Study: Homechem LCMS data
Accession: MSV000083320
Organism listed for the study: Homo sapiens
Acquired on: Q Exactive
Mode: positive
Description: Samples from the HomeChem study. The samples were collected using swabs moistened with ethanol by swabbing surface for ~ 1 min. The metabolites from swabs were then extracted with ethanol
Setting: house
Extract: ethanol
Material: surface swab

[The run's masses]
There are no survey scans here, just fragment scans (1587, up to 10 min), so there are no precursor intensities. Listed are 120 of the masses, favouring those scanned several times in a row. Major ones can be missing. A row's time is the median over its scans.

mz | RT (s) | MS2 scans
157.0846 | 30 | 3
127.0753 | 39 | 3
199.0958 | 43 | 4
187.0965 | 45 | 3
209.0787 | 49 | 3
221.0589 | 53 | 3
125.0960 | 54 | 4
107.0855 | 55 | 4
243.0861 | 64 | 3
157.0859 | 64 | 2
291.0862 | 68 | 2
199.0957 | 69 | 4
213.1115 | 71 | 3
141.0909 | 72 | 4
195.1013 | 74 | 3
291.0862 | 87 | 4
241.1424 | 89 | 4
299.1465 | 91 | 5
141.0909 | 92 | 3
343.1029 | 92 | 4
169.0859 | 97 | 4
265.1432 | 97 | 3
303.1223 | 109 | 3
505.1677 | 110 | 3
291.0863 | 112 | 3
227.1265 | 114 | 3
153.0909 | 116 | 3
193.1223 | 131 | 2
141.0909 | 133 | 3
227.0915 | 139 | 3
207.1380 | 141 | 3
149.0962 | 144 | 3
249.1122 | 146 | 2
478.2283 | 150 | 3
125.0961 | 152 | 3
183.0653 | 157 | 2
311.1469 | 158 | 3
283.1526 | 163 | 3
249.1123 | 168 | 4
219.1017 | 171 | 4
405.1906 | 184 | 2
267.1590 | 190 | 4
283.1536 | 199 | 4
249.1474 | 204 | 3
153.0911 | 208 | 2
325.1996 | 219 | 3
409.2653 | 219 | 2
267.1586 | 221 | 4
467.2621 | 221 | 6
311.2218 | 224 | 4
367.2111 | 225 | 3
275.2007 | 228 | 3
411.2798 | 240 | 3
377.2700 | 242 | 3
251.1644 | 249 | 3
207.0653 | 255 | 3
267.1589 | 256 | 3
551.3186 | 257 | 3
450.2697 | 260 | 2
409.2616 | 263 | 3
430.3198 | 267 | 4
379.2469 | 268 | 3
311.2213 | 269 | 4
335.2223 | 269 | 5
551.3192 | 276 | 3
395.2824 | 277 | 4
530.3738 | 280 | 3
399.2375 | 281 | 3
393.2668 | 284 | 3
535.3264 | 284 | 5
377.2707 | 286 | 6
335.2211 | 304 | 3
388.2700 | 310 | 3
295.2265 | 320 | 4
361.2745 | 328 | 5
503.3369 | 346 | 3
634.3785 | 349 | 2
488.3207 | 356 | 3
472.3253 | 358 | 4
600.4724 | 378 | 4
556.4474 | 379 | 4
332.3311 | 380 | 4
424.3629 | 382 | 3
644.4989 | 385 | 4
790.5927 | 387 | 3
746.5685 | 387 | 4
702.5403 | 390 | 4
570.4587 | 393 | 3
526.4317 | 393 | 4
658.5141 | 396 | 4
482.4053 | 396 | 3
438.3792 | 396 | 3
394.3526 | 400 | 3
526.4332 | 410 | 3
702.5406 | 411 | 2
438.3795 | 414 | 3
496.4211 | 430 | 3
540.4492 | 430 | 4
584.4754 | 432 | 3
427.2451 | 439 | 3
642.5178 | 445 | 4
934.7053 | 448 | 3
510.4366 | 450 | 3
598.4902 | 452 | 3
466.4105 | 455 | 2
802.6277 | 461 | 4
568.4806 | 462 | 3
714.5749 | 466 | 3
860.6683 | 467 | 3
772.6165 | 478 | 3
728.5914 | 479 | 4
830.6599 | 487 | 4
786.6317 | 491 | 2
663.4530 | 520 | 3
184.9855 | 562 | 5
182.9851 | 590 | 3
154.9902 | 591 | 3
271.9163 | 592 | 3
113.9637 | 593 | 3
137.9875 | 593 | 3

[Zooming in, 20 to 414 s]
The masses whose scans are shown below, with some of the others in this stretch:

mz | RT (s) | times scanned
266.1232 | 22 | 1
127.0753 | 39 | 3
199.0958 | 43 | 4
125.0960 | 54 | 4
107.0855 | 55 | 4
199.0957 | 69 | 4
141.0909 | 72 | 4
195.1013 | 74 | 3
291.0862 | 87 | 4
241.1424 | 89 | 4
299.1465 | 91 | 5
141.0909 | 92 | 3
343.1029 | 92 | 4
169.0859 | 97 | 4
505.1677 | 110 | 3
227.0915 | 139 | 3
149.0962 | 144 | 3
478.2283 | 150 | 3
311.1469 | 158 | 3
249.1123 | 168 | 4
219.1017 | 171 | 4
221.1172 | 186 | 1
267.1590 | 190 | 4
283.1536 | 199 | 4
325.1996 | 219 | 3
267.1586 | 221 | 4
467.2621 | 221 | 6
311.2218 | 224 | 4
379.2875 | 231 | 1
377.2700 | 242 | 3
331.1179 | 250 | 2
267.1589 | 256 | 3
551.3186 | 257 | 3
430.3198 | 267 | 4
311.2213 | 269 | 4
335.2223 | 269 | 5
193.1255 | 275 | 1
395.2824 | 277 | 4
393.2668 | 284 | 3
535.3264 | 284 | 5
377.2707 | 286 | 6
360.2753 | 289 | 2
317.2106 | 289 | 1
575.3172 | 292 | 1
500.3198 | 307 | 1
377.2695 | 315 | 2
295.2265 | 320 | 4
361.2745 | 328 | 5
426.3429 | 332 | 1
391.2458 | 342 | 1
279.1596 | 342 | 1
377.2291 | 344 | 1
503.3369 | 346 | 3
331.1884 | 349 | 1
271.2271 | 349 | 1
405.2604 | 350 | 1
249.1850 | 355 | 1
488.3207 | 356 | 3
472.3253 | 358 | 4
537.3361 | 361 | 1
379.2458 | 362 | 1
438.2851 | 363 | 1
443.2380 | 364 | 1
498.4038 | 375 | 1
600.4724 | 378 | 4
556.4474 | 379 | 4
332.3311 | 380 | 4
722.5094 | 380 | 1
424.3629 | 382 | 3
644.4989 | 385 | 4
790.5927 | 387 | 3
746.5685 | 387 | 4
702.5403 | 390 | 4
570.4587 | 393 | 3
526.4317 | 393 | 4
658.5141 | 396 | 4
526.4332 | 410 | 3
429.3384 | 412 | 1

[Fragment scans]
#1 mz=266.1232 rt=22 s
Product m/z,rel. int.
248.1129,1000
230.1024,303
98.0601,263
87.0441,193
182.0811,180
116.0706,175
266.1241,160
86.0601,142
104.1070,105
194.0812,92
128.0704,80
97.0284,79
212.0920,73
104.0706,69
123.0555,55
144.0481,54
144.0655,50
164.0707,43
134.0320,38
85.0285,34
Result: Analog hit: a known compound | O=CC(NCC(O)C(O)CO)C(O)C(O)C(O)CO | [M+H]+ | delta -18.0106 | -H2O. Ion formula C10H20NO7+. The formula is firmer than the structure.
Fragment ions: 266.1241 C10H20NO7+ (precursor) | 248.1129 C10H18NO6+ (loss of H2O) | 230.1024 C10H16NO5+ (loss of 2 H2O) | 212.0920 C10H14NO4+ (loss of 3 H2O) | 194.0812 C10H12NO3+ | 182.0811 C9H12NO3+ | 164.0707 C9H10NO2+ | 144.0655 C6H10NO3+ (loss of C4H10O4) | 128.0704 C6H10NO2+ (loss of C4H10O5) | 116.0706 C5H10NO2+ (loss of C5H10O5) | 104.0706 C4H10NO2+ (loss of C6H10O5) | 98.0601 C5H8NO+ (loss of C5H12O6) | 97.0284 C5H5O2+ | 87.0441 C4H7O2+ (loss of C6H13NO5) | 86.0601 C4H8NO+ (loss of C6H12O6) | 85.0285 C4H5O2+ (loss of C6H15NO5)

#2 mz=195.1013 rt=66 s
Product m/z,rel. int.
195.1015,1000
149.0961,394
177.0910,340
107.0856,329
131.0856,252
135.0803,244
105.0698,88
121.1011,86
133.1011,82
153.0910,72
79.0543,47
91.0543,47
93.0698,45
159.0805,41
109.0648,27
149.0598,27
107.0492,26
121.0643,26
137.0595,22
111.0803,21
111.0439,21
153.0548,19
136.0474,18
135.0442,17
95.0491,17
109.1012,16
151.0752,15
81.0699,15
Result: Level 3: related to the [M+H]+ ion of Terrecyclic Acid, C=C1C(=O)CC2C3CCC(C(=O)O)C12CC3(C)C, with -C4H6 (-54.0470 Da). Ion C11H15O3+, neutral C11H14O3. The scaffold is a hypothesis.
Fragment ions: 195.1015 C11H15O3+ (precursor) | 177.0910 C11H13O2+ (loss of H2O) | 159.0805 C11H11O+ (loss of 2 H2O) | 153.0910 C9H13O2+ (loss of C2H2O) | 151.0752 C9H11O2+ (loss of C2H4O) | 149.0961 C10H13O+ (loss of CH2O2) | 133.1011 C10H13+ (loss of CH2O3) | 131.0856 C10H11+ (loss of CH2O2 + H2O) | 121.0643 C8H9O+ (loss of C3H6O2) | 111.0439 C6H7O2+ (loss of C5H8O) | 109.0648 C7H9O+ (loss of C4H6O2) | 107.0856 C8H11+ (loss of C3H4O3) | 107.0492 C7H7O+ (loss of C4H8O2) | 105.0698 C8H9+ (loss of C3H6O3) | 93.0698 C7H9+ (loss of C4H6O3) | 91.0543 C7H7+ (loss of C4H8O3) | 81.0699 C6H9+ (loss of C5H6O3) | 79.0543 C6H7+ (loss of C5H8O3)

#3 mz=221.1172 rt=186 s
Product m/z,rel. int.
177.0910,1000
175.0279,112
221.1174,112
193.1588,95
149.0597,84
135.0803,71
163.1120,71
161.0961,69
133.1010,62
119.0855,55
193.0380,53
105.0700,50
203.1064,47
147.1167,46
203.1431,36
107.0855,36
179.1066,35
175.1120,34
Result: Ion formula C13H17O3+; adduct and structure open.
Fragment ions: 221.1174 C13H17O3+ (precursor) | 203.1064 C13H15O2+ (loss of H2O) | 177.0910 C11H13O2+ (loss of C2H4O) | 163.1120 C11H15O+ (loss of C2H2O2) | 161.0961 C11H13O+ (loss of C2H4O2) | 149.0597 C9H9O2+ (loss of C4H8O) | 147.1167 C11H15+ (loss of C2H2O3) | 133.1010 C10H13+ (loss of C3H4O3) | 119.0855 C9H11+ (loss of C4H6O3) | 105.0700 C8H9+ (loss of C5H8O3)

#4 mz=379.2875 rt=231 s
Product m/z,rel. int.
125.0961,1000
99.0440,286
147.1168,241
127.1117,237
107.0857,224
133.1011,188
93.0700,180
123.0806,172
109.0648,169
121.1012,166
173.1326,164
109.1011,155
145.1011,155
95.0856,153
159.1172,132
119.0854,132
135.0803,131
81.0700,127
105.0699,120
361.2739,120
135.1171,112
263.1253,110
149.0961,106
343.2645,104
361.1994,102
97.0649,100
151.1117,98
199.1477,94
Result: Best formula C20H42O4S as [M+H]+; not identified further.
Fragment ions: 173.1326 C13H17+ | 159.1172 C12H15+ | 151.1117 C10H15O+ | 149.0961 C10H13O+ | 147.1168 C11H15+ | 145.1011 C11H13+ | 135.1171 C10H15+ | 133.1011 C10H13+ | 127.1117 C8H15O+ | 119.0854 C9H11+ | 109.1011 C8H13+ | 109.0648 C7H9O+ | 107.0857 C8H11+ | 105.0699 C8H9+ | 99.0440 C5H7O2+ | 97.0649 C6H9O+ | 95.0856 C7H11+ | 93.0700 C7H9+ | 81.0700 C6H9+

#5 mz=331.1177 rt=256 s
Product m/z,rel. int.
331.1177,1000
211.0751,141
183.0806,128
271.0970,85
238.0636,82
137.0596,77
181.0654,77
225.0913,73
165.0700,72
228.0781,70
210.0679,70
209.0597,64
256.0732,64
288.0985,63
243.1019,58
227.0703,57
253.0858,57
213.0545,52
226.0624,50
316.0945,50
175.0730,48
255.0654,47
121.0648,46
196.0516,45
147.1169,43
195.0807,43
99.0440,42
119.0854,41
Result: Likely formula C18H18O6 ([M+H]+, ion C18H19O6+).
Fragment ions: 331.1177 C18H19O6+ (precursor) | 316.0945 C17H16O6+• | 288.0985 C16H16O5+• | 271.0970 C16H15O4+ (loss of C2H4O2) | 256.0732 C15H12O4+• | 255.0654 C15H11O4+ (loss of C3H8O2) | 253.0858 C16H13O3+ (loss of C2H6O3) | 243.1019 C15H15O3+ (loss of C3H4O3) | 228.0781 C14H12O3+• | 227.0703 C14H11O3+ (loss of C4H8O3) | 226.0624 C14H10O3+• | 225.0913 C15H13O2+ (loss of C3H6O4) | 213.0545 C13H9O3+ (loss of C5H10O3) | 211.0751 C14H11O2+ (loss of C4H8O4) | 210.0679 C14H10O2+• | 209.0597 C14H9O2+ (loss of C4H10O4) | 196.0516 C13H8O2+• | 195.0807 C14H11O+ (loss of C4H8O5) | 183.0806 C13H11O+ (loss of C5H8O5) | 181.0654 C13H9O+ (loss of C5H10O5) | 165.0700 C13H9+ (loss of C5H10O6) | 147.1169 C11H15+ (loss of C7H4O6) | 137.0596 C8H9O2+ (loss of C10H10O4) | 121.0648 C8H9O+ | 119.0854 C9H11+ | 99.0440 C5H7O2+

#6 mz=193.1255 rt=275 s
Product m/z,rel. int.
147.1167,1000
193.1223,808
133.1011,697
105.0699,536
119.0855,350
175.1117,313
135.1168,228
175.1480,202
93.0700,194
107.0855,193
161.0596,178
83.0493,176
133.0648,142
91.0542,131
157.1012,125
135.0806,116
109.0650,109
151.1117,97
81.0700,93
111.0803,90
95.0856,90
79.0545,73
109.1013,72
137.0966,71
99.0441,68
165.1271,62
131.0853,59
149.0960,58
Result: No confident formula. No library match.

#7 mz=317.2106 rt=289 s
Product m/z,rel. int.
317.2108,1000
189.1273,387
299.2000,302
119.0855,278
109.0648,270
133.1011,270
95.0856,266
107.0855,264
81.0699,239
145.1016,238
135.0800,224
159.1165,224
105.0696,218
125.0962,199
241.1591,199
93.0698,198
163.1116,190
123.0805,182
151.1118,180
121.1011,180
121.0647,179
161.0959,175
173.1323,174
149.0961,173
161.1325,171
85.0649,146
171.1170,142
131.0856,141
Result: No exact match. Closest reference: Normethandrone, CC1(O)CCC2C3CCC4=CC(=O)CCC4C3CCC21C ([M+H]+ 289.2162), shifted by +27.9949 (+CO). Ion C20H29O3+, neutral C20H28O3. The formula is firmer than the structure.
Fragment ions: 317.2108 C20H29O3+ (precursor) | 299.2000 C20H27O2+ (loss of H2O) | 241.1591 C17H21O+ (loss of C3H8O2) | 189.1273 C13H17O+ (loss of C7H12O2) | 173.1323 C13H17+ (loss of C7H12O3) | 171.1170 C13H15+ (loss of C7H14O3) | 163.1116 C11H15O+ (loss of C9H14O2) | 161.1325 C12H17+ (loss of C8H12O3) | 161.0959 C11H13O+ (loss of C9H16O2) | 159.1165 C12H15+ (loss of C8H14O3) | 151.1118 C10H15O+ (loss of C10H14O2) | 149.0961 C10H13O+ (loss of C10H16O2) | 145.1016 C11H13+ (loss of C9H16O3) | 133.1011 C10H13+ (loss of C10H16O3) | 131.0856 C10H11+ (loss of C10H18O3) | 121.0647 C8H9O+ (loss of C12H20O2) | 119.0855 C9H11+ (loss of C11H18O3) | 109.0648 C7H9O+ | 107.0855 C8H11+ | 105.0696 C8H9+ | 95.0856 C7H11+ | 93.0698 C7H9+ | 85.0649 C5H9O+ | 81.0699 C6H9+

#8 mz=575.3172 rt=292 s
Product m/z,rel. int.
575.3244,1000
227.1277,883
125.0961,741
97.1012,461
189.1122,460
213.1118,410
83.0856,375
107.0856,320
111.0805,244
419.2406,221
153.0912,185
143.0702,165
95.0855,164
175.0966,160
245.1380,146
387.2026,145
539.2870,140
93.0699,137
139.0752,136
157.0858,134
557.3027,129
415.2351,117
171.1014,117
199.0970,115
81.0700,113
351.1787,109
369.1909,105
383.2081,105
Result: Candidate ion formulas, none certain: C27H47N2O11+, score 0.70. If right, neutral C27H46N2O11, [M+H]+. Under C27H47N2O11+: fragments: 387.2026 C19H31O8+, 369.1909 C19H29O7+, 245.1380 C12H21O5+, 227.1277 C12H19O4+, 213.1118 C11H17O4+, 199.0970 C10H15O4+, 189.1122 C9H17O4+, 175.0966 C8H15O4+, 171.1014 C9H15O3+, 157.0858 C8H13O3+, 153.0912 C9H13O2+, 143.0702 C7H11O3+, 139.0752 C8H11O2+, 111.0805 C7H11O+, 107.0856 C8H11+, 97.1012 C7H13+, 95.0855 C7H11+, 93.0699 C7H9+, 83.0856 C6H11+, 81.0700 C6H9+. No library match.

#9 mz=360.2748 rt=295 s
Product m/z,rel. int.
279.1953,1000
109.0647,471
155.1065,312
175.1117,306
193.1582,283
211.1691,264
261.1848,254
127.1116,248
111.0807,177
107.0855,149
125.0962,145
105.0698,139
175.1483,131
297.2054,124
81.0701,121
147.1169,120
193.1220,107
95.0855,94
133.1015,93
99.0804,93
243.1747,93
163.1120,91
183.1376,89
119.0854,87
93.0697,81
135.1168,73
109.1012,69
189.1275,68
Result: The ion is best explained as C19H38NO5+.
Fragment ions: 297.2054 C17H29O4+ | 279.1953 C17H27O3+ | 261.1848 C17H25O2+ | 243.1747 C17H23O+ | 211.1691 C13H23O2+ (loss of C6H15NO3) | 193.1582 C13H21O+ | 193.1220 C12H17O2+ | 189.1275 C13H17O+ | 183.1376 C11H19O2+ (loss of C8H19NO3) | 175.1483 C13H19+ | 175.1117 C12H15O+ | 163.1120 C11H15O+ | 155.1065 C9H15O2+ | 147.1169 C11H15+ | 135.1168 C10H15+ | 133.1015 C10H13+ | 127.1116 C8H15O+ | 119.0854 C9H11+ | 111.0807 C7H11O+ | 109.1012 C8H13+ | 109.0647 C7H9O+ | 107.0855 C8H11+ | 105.0698 C8H9+ | 99.0804 C6H11O+ | 95.0855 C7H11+ | 93.0697 C7H9+ | 81.0701 C6H9+

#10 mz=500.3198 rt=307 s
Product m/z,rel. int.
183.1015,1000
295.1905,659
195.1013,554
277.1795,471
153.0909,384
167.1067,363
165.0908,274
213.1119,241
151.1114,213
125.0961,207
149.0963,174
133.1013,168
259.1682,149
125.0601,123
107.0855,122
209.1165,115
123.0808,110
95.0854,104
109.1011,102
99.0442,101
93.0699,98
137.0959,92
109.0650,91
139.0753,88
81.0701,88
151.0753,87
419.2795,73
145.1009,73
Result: Likely formula C26H42O8 ([M+NH4]+, ion C26H46NO8+).
Fragment ions: 419.2795 C25H39O5+ | 295.1905 C17H27O4+ | 277.1795 C17H25O3+ | 213.1119 C11H17O4+ | 209.1165 C12H17O3+ | 195.1013 C11H15O3+ | 183.1015 C10H15O3+ | 167.1067 C10H15O2+ | 165.0908 C10H13O2+ | 153.0909 C9H13O2+ | 151.1114 C10H15O+ | 151.0753 C9H11O2+ | 149.0963 C10H13O+ | 145.1009 C11H13+ | 139.0753 C8H11O2+ | 137.0959 C9H13O+ | 133.1013 C10H13+ | 125.0601 C7H9O2+ | 109.1011 C8H13+ | 109.0650 C7H9O+ | 107.0855 C8H11+ | 99.0442 C5H7O2+ | 95.0854 C7H11+ | 93.0699 C7H9+ | 81.0701 C6H9+

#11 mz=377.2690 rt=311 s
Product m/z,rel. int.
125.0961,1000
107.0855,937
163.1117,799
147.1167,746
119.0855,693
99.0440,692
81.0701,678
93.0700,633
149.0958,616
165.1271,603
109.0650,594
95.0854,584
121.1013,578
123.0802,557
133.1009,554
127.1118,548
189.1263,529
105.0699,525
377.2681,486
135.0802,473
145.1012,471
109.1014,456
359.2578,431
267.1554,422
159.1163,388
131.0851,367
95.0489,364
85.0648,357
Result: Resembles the [M+H]+ spectrum of 5-(1,2,4a,5-tetramethyl-7-oxo-3,4,8,8a-tetrahydro-2H-naphthalen-1-yl)-3-methylpentanoic acid (CC1=CC(=O)CC2C1(C)CCC(C)C2(C)CCC(C)CC(=O)O, m/z 321.2424); the precursor differs by +C3H4O. Ion C23H37O4+, neutral C23H36O4. The formula is firmer than the structure.
Fragment ions: 377.2681 C23H37O4+ (precursor) | 165.1271 C11H17O+ | 163.1117 C11H15O+ | 159.1163 C12H15+ | 149.0958 C10H13O+ | 147.1167 C11H15+ | 145.1012 C11H13+ | 133.1009 C10H13+ | 131.0851 C10H11+ | 119.0855 C9H11+ | 109.1014 C8H13+ | 109.0650 C7H9O+ | 107.0855 C8H11+ | 105.0699 C8H9+ | 99.0440 C5H7O2+ | 95.0854 C7H11+ | 95.0489 C6H7O+ | 93.0700 C7H9+ | 85.0648 C5H9O+ | 81.0701 C6H9+

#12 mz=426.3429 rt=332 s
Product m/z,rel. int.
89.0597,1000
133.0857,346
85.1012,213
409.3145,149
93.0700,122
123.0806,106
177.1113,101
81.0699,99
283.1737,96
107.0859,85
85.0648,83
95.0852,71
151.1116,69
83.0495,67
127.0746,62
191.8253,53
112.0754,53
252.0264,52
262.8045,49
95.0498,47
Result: Likely formula C21H44O7 ([M+NH4]+, ion C21H48NO7+). Likely class: Organooxygen compounds.
Fragment ions: 409.3145 C21H45O7+ (loss of NH3) | 177.1113 C8H17O4+ | 151.1116 C10H15O+ | 133.0857 C6H13O3+ | 127.0746 C7H11O2+ | 107.0859 C8H11+ | 95.0852 C7H11+ | 95.0498 C6H7O+ | 93.0700 C7H9+ | 89.0597 C4H9O2+ | 85.1012 C6H13+ | 85.0648 C5H9O+ | 83.0495 C5H7O+ | 81.0699 C6H9+
Candidates for C21H44O7 [M+NH4]+, with the chance of each: CCCCCCCCCOCCOCCOCCOCCOCCOCCO, p=49% | other, p=51%

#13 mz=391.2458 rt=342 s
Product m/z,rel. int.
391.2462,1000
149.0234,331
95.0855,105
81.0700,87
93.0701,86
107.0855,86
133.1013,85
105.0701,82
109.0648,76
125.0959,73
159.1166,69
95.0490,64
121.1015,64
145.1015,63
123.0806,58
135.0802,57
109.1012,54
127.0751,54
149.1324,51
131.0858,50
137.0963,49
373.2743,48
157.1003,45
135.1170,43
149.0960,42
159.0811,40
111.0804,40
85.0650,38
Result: Best ion formula, uncertain: C21H36NaO5+.
Fragment ions: 391.2462 C21H36NaO5+ (precursor) | 159.1166 C12H15+ | 159.0811 C11H11O+ | 157.1003 C12H13+ | 149.1324 C11H17+ | 149.0960 C10H13O+ | 149.0234 C8H5O3+ | 145.1015 C11H13+ | 137.0963 C9H13O+ | 135.1170 C10H15+ | 133.1013 C10H13+ | 131.0858 C10H11+ | 127.0751 C7H11O2+ | 111.0804 C7H11O+ | 109.1012 C8H13+ | 109.0648 C7H9O+ | 107.0855 C8H11+ | 105.0701 C8H9+ | 95.0855 C7H11+ | 95.0490 C6H7O+ | 93.0701 C7H9+ | 85.0650 C5H9O+ | 81.0700 C6H9+

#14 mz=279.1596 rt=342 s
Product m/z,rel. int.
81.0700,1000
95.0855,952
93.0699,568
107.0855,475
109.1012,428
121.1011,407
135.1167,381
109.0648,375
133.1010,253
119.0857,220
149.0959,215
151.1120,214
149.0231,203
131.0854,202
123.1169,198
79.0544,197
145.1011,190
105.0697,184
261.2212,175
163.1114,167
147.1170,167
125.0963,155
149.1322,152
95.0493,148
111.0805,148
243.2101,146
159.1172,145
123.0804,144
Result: Likely formula C16H22O4 ([M+H]+, ion C16H23O4+).
Fragment ions: 163.1114 C11H15O+ (loss of C5H8O3) | 159.1172 C12H15+ (loss of C4H8O4) | 151.1120 C10H15O+ (loss of C6H8O3) | 149.1322 C11H17+ (loss of C5H6O4) | 149.0959 C10H13O+ (loss of C6H10O3) | 149.0231 C8H5O3+ (loss of C8H18O) | 147.1170 C11H15+ (loss of C5H8O4) | 145.1011 C11H13+ (loss of C5H10O4) | 135.1167 C10H15+ (loss of C6H8O4) | 133.1010 C10H13+ (loss of C6H10O4) | 131.0854 C10H11+ (loss of C6H12O4) | 123.1169 C9H15+ (loss of C7H8O4) | 119.0857 C9H11+ (loss of C7H12O4) | 111.0805 C7H11O+ (loss of C9H12O3) | 109.1012 C8H13+ (loss of C8H10O4) | 109.0648 C7H9O+ (loss of C9H14O3) | 107.0855 C8H11+ (loss of C8H12O4) | 105.0697 C8H9+ (loss of C8H14O4) | 95.0855 C7H11+ (loss of C9H12O4) | 95.0493 C6H7O+ (loss of C10H16O3) | 93.0699 C7H9+ (loss of C9H14O4) | 81.0700 C6H9+ (loss of C10H14O4) | 79.0544 C6H7+

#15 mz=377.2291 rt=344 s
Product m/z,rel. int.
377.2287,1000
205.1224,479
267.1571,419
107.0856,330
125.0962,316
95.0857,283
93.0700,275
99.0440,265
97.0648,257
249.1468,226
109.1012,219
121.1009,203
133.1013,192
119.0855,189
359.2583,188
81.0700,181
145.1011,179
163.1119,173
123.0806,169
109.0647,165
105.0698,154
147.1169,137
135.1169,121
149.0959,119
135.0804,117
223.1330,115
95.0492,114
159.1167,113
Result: Small ions: 163.1119 C11H15O+, 159.1167 C12H15+, 149.0959 C10H13O+, 147.1169 C11H15+, 145.1011 C11H13+, 135.1169 C10H15+, 133.1013 C10H13+, 119.0855 C9H11+, 109.1012 C8H13+, 109.0647 C7H9O+, 107.0856 C8H11+, 105.0698 C8H9+, 99.0440 C5H7O2+, 97.0648 C6H9O+, 95.0857 C7H11+, 95.0492 C6H7O+, 93.0700 C7H9+, 81.0700 C6H9+. No confident formula. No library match.

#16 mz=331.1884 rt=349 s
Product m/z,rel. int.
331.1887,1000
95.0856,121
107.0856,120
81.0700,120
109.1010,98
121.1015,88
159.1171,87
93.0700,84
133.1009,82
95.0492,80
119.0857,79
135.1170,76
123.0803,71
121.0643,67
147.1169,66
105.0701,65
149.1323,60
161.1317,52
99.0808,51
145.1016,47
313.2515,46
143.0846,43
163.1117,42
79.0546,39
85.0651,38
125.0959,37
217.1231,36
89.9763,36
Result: Ion formula C18H28NaO4+; adduct and structure open. Another ion of the same compound would help confirm this.
Fragment ions: 331.1887 C18H28NaO4+ (precursor) | 217.1231 C14H17O2+ | 163.1117 C11H15O+ (loss of C7H13NaO3) | 161.1317 C12H17+ (loss of C6H11NaO4) | 159.1171 C12H15+ (loss of C6H13NaO4) | 149.1323 C11H17+ (loss of C7H11NaO4) | 147.1169 C11H15+ (loss of C7H13NaO4) | 145.1016 C11H13+ (loss of C7H15NaO4) | 143.0846 C11H11+ | 135.1170 C10H15+ (loss of C8H13NaO4) | 133.1009 C10H13+ (loss of C8H15NaO4) | 121.0643 C8H9O+ | 119.0857 C9H11+ | 109.1010 C8H13+ | 107.0856 C8H11+ | 105.0701 C8H9+ | 99.0808 C6H11O+ | 95.0856 C7H11+ | 95.0492 C6H7O+ | 93.0700 C7H9+ | 85.0651 C5H9O+ | 81.0700 C6H9+ | 79.0546 C6H7+

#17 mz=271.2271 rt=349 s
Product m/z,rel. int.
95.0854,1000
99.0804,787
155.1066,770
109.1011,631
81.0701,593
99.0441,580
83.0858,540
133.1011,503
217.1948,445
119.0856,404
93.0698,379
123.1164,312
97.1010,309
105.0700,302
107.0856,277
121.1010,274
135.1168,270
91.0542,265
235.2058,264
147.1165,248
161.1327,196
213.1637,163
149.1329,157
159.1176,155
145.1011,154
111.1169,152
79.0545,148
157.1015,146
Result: Ion formula C16H31O3+; adduct and structure open.
Fragment ions: 235.2058 C16H27O+ (loss of 2 H2O) | 217.1948 C16H25+ (loss of 3 H2O) | 155.1066 C9H15O2+ (loss of C7H16O) | 149.1329 C11H17+ | 147.1165 C11H15+ | 145.1011 C11H13+ | 135.1168 C10H15+ | 133.1011 C10H13+ | 123.1164 C9H15+ (loss of C7H16O3) | 119.0856 C9H11+ | 111.1169 C8H15+ (loss of C8H16O3) | 109.1011 C8H13+ (loss of C8H18O3) | 107.0856 C8H11+ | 105.0700 C8H9+ | 99.0804 C6H11O+ (loss of C10H20O2) | 99.0441 C5H7O2+ (loss of C11H24O) | 97.1010 C7H13+ (loss of C9H18O3) | 95.0854 C7H11+ (loss of C9H20O3) | 93.0698 C7H9+ | 91.0542 C7H7+ | 83.0858 C6H11+ (loss of C10H20O3) | 81.0701 C6H9+ (loss of C10H22O3) | 79.0545 C6H7+

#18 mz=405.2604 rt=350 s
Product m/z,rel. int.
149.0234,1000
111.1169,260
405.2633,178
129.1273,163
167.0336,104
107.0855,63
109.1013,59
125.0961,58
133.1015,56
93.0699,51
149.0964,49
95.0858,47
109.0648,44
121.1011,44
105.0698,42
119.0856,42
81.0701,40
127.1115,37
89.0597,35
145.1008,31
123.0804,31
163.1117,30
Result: Small ions: 133.1015 C10H13+, 129.1273 C8H17O+, 111.1169 C8H15+, 109.1013 C8H13+, 107.0855 C8H11+, 93.0699 C7H9+. No confident formula. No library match.

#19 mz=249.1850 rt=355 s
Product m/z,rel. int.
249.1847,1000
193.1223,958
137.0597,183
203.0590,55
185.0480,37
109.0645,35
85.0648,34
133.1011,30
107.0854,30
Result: Likely formula C16H24O2 ([M+H]+, ion C16H25O2+).
Fragment ions: 249.1847 C16H25O2+ (precursor) | 193.1223 C12H17O2+ (loss of C4H8) | 137.0597 C8H9O2+ (loss of C8H16)
Candidates for C16H24O2 [M+H]+, with the chance of each: 3',5'-Bis(tert-butyl)-4'-hydroxyacetophenone, CC(=O)c1cc(C(C)(C)C)c(O)c(C(C)(C)C)c1, p=37% | other, p=63%

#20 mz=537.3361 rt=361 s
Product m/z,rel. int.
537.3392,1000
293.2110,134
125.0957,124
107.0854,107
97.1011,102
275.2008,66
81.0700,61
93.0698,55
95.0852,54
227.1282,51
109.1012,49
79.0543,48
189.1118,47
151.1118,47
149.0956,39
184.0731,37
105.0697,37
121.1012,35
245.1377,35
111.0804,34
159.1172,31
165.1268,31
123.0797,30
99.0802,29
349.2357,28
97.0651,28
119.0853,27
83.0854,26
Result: Candidate ion formulas, none certain: C29H49N2O5S+, score 0.74. Under C29H49N2O5S+: assigned ions: 293.2110 C18H29O3+, 275.2008 C18H27O2+, 245.1377 C12H21O5+, 227.1282 C12H19O4+, 189.1118 C9H17O4+, 165.1268 C11H17O+, 159.1172 C12H15+, 151.1118 C10H15O+, 149.0956 C10H13O+, 119.0853 C9H11+, 111.0804 C7H11O+, 109.1012 C8H13+, 107.0854 C8H11+, 105.0697 C8H9+, 99.0802 C6H11O+, 97.1011 C7H13+, 97.0651 C6H9O+, 95.0852 C7H11+, 93.0698 C7H9+, 83.0854 C6H11+, 81.0700 C6H9+, 79.0543 C6H7+. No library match.

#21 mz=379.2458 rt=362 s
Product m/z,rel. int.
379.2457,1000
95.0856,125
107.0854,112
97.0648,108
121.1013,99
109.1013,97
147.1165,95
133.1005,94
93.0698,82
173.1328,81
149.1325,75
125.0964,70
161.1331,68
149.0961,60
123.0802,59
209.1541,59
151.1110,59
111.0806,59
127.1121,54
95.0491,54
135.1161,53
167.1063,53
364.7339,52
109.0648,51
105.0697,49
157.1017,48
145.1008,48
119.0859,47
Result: Ion formula C20H36NaO5+; adduct and structure open. Another ion of the same compound would help confirm this.
Fragment ions: 379.2457 C20H36NaO5+ (precursor) | 209.1541 C13H21O2+ (loss of C7H15NaO3) | 173.1328 C13H17+ | 167.1063 C10H15O2+ | 161.1331 C12H17+ | 157.1017 C12H13+ | 151.1110 C10H15O+ | 149.1325 C11H17+ | 149.0961 C10H13O+ | 147.1165 C11H15+ | 145.1008 C11H13+ | 135.1161 C10H15+ | 133.1005 C10H13+ | 127.1121 C8H15O+ | 119.0859 C9H11+ | 111.0806 C7H11O+ | 109.1013 C8H13+ | 109.0648 C7H9O+ | 107.0854 C8H11+ | 105.0697 C8H9+ | 97.0648 C6H9O+ | 95.0856 C7H11+ | 95.0491 C6H7O+ | 93.0698 C7H9+

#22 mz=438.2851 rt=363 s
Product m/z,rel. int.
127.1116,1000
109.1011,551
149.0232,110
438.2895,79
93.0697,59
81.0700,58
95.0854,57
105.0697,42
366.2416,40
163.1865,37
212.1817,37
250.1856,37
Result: Best ion formula, uncertain: C24H40NO6+.
Fragment ions: 438.2895 C24H40NO6+ (precursor) | 149.0232 C8H5O3+ | 127.1116 C8H15O+ | 109.1011 C8H13+ | 105.0697 C8H9+ | 95.0854 C7H11+ | 93.0697 C7H9+ | 81.0700 C6H9+

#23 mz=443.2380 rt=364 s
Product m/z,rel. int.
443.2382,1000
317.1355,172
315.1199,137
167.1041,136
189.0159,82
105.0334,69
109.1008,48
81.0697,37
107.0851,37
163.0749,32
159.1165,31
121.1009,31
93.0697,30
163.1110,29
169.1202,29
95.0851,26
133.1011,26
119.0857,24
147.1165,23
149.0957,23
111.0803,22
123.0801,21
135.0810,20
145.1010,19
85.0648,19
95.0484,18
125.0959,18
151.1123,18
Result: Likely formula C24H36O6 ([M+Na]+, ion C24H36NaO6+).
Fragment ions: 443.2382 C24H36NaO6+ (precursor) | 317.1355 C16H22NaO5+ (loss of C8H14O) | 315.1199 C16H20NaO5+ (loss of C8H16O) | 189.0159 C8H6NaO4+ | 169.1202 C8H18NaO2+ | 167.1041 C8H16NaO2+ | 163.1110 C11H15O+ | 163.0749 C10H11O2+ | 159.1165 C12H15+ | 151.1123 C10H15O+ | 149.0957 C10H13O+ | 147.1165 C11H15+ | 145.1010 C11H13+ | 133.1011 C10H13+ | 119.0857 C9H11+ | 111.0803 C7H11O+ | 109.1008 C8H13+ | 107.0851 C8H11+ | 105.0334 C7H5O+ | 95.0851 C7H11+ | 95.0484 C6H7O+ | 93.0697 C7H9+ | 85.0648 C5H9O+ | 81.0697 C6H9+

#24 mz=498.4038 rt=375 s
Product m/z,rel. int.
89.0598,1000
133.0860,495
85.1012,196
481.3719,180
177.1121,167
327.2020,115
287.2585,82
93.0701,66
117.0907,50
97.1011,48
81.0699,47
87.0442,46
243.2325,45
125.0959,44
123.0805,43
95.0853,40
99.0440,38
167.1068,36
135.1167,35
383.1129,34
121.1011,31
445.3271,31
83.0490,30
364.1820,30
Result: Small ions: 133.0860 C6H13O3+, 117.0907 C6H13O2+, 93.0701 C7H9+, 89.0598 C4H9O2+, 85.1012 C6H13+. No confident formula. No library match.

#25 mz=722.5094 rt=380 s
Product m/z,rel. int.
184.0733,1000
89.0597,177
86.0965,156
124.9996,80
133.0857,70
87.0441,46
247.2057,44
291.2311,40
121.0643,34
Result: Level 4: C41H73NO7P+.
Fragment ions: 247.2057 C17H27O+ | 184.0733 C5H15NO4P+ | 124.9996 C2H6O4P+ | 87.0441 C4H7O2+ | 86.0965 C5H12N+

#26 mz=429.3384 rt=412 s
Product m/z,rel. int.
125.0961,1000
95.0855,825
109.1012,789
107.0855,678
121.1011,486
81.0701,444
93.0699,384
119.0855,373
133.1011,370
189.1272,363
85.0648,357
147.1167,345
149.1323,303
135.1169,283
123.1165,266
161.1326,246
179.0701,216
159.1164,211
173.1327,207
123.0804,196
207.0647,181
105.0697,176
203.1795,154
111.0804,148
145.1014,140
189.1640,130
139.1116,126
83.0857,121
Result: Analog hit: Obeticholic acid | CCC1C(O)C2C3CCC(C(C)CCC(=O)O)C3(C)CCC2C2(C)CCC(O)CC12 | [M+H-2H2O]+ | delta +44.0262 | +C2H4O. Ion formula C28H45O3+. Treat the relationship as a lead only.
Fragment ions: 203.1795 C15H23+ | 189.1640 C14H21+ | 189.1272 C13H17O+ | 173.1327 C13H17+ | 161.1326 C12H17+ | 159.1164 C12H15+ | 149.1323 C11H17+ | 147.1167 C11H15+ | 145.1014 C11H13+ | 139.1116 C9H15O+ | 135.1169 C10H15+ | 133.1011 C10H13+ | 123.1165 C9H15+ | 119.0855 C9H11+ | 111.0804 C7H11O+ | 109.1012 C8H13+ | 107.0855 C8H11+ | 105.0697 C8H9+ | 95.0855 C7H11+ | 93.0699 C7H9+ | 83.0857 C6H11+ | 81.0701 C6H9+

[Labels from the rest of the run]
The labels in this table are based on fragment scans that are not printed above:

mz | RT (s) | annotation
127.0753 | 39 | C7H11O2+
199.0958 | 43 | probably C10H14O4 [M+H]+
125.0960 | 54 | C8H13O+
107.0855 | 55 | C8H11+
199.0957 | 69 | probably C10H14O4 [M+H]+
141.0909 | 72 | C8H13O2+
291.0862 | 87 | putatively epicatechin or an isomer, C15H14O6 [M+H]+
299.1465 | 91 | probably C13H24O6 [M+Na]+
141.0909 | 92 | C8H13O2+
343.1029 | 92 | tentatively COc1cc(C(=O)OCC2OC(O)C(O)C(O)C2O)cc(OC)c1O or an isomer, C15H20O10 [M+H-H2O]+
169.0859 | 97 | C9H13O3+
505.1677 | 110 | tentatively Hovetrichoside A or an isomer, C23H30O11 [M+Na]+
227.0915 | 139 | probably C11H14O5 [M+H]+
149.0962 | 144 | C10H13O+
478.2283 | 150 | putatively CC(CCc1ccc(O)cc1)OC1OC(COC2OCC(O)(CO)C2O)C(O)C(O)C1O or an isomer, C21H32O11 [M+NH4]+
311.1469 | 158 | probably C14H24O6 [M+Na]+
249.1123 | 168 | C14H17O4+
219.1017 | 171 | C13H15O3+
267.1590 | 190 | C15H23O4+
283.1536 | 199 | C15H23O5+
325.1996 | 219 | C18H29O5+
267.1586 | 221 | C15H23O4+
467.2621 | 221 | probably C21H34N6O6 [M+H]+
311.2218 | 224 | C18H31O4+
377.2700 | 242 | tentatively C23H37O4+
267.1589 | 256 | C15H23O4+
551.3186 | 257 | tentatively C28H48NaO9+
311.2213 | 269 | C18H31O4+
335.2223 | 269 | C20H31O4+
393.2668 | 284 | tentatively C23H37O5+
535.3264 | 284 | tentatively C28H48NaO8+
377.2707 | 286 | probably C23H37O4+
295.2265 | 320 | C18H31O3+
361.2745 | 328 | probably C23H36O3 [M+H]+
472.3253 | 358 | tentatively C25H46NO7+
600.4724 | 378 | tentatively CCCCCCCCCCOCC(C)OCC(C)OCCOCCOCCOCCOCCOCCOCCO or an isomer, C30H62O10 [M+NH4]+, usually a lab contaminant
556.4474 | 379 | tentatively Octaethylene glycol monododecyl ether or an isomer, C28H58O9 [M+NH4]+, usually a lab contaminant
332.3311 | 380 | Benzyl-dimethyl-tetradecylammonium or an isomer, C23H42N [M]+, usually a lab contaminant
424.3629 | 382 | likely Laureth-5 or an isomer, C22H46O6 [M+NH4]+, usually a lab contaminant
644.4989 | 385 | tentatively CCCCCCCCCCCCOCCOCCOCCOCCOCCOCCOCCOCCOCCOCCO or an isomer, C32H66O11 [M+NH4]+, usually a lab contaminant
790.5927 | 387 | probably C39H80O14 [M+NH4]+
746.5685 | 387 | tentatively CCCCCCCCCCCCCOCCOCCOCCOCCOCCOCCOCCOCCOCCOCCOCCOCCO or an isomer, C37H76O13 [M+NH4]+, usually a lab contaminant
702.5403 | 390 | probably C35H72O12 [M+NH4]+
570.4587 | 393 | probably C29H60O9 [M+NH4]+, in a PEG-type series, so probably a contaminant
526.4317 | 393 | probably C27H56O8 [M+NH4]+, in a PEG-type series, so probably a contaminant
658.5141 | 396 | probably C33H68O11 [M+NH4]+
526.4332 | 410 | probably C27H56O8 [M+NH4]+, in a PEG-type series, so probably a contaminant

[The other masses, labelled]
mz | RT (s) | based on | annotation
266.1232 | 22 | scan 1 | C10H20NO7+
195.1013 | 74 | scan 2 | probably C11H14O3 [M+H]+
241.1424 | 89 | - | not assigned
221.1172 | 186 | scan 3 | C13H17O3+
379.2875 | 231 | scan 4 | probably C20H42O4S [M+H]+
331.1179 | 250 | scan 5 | probably C18H18O6 [M+H]+
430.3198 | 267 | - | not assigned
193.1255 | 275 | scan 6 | not assigned
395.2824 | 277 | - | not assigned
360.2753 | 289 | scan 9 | C19H38NO5+
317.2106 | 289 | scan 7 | probably C20H28O3 [M+H]+
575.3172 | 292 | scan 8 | not assigned
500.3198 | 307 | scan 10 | probably C26H42O8 [M+NH4]+
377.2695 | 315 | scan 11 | probably C23H36O4 [M+H]+
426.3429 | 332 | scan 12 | probably C21H44O7 [M+NH4]+
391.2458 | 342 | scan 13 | tentatively C21H36NaO5+
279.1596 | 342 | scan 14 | probably C16H22O4 [M+H]+
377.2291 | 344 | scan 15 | not assigned
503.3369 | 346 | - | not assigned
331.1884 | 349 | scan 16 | probably C18H28NaO4+
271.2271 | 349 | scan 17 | C16H31O3+
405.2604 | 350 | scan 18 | not assigned
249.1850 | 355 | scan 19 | probably C16H24O2 [M+H]+
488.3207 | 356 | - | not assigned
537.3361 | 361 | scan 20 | not assigned
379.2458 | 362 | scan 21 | probably C20H36NaO5+
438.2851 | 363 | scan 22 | tentatively C24H40NO6+
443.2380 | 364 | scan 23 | probably C24H36O6 [M+Na]+
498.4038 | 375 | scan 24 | not assigned
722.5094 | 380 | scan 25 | C41H73NO7P+
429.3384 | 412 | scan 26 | C28H45O3+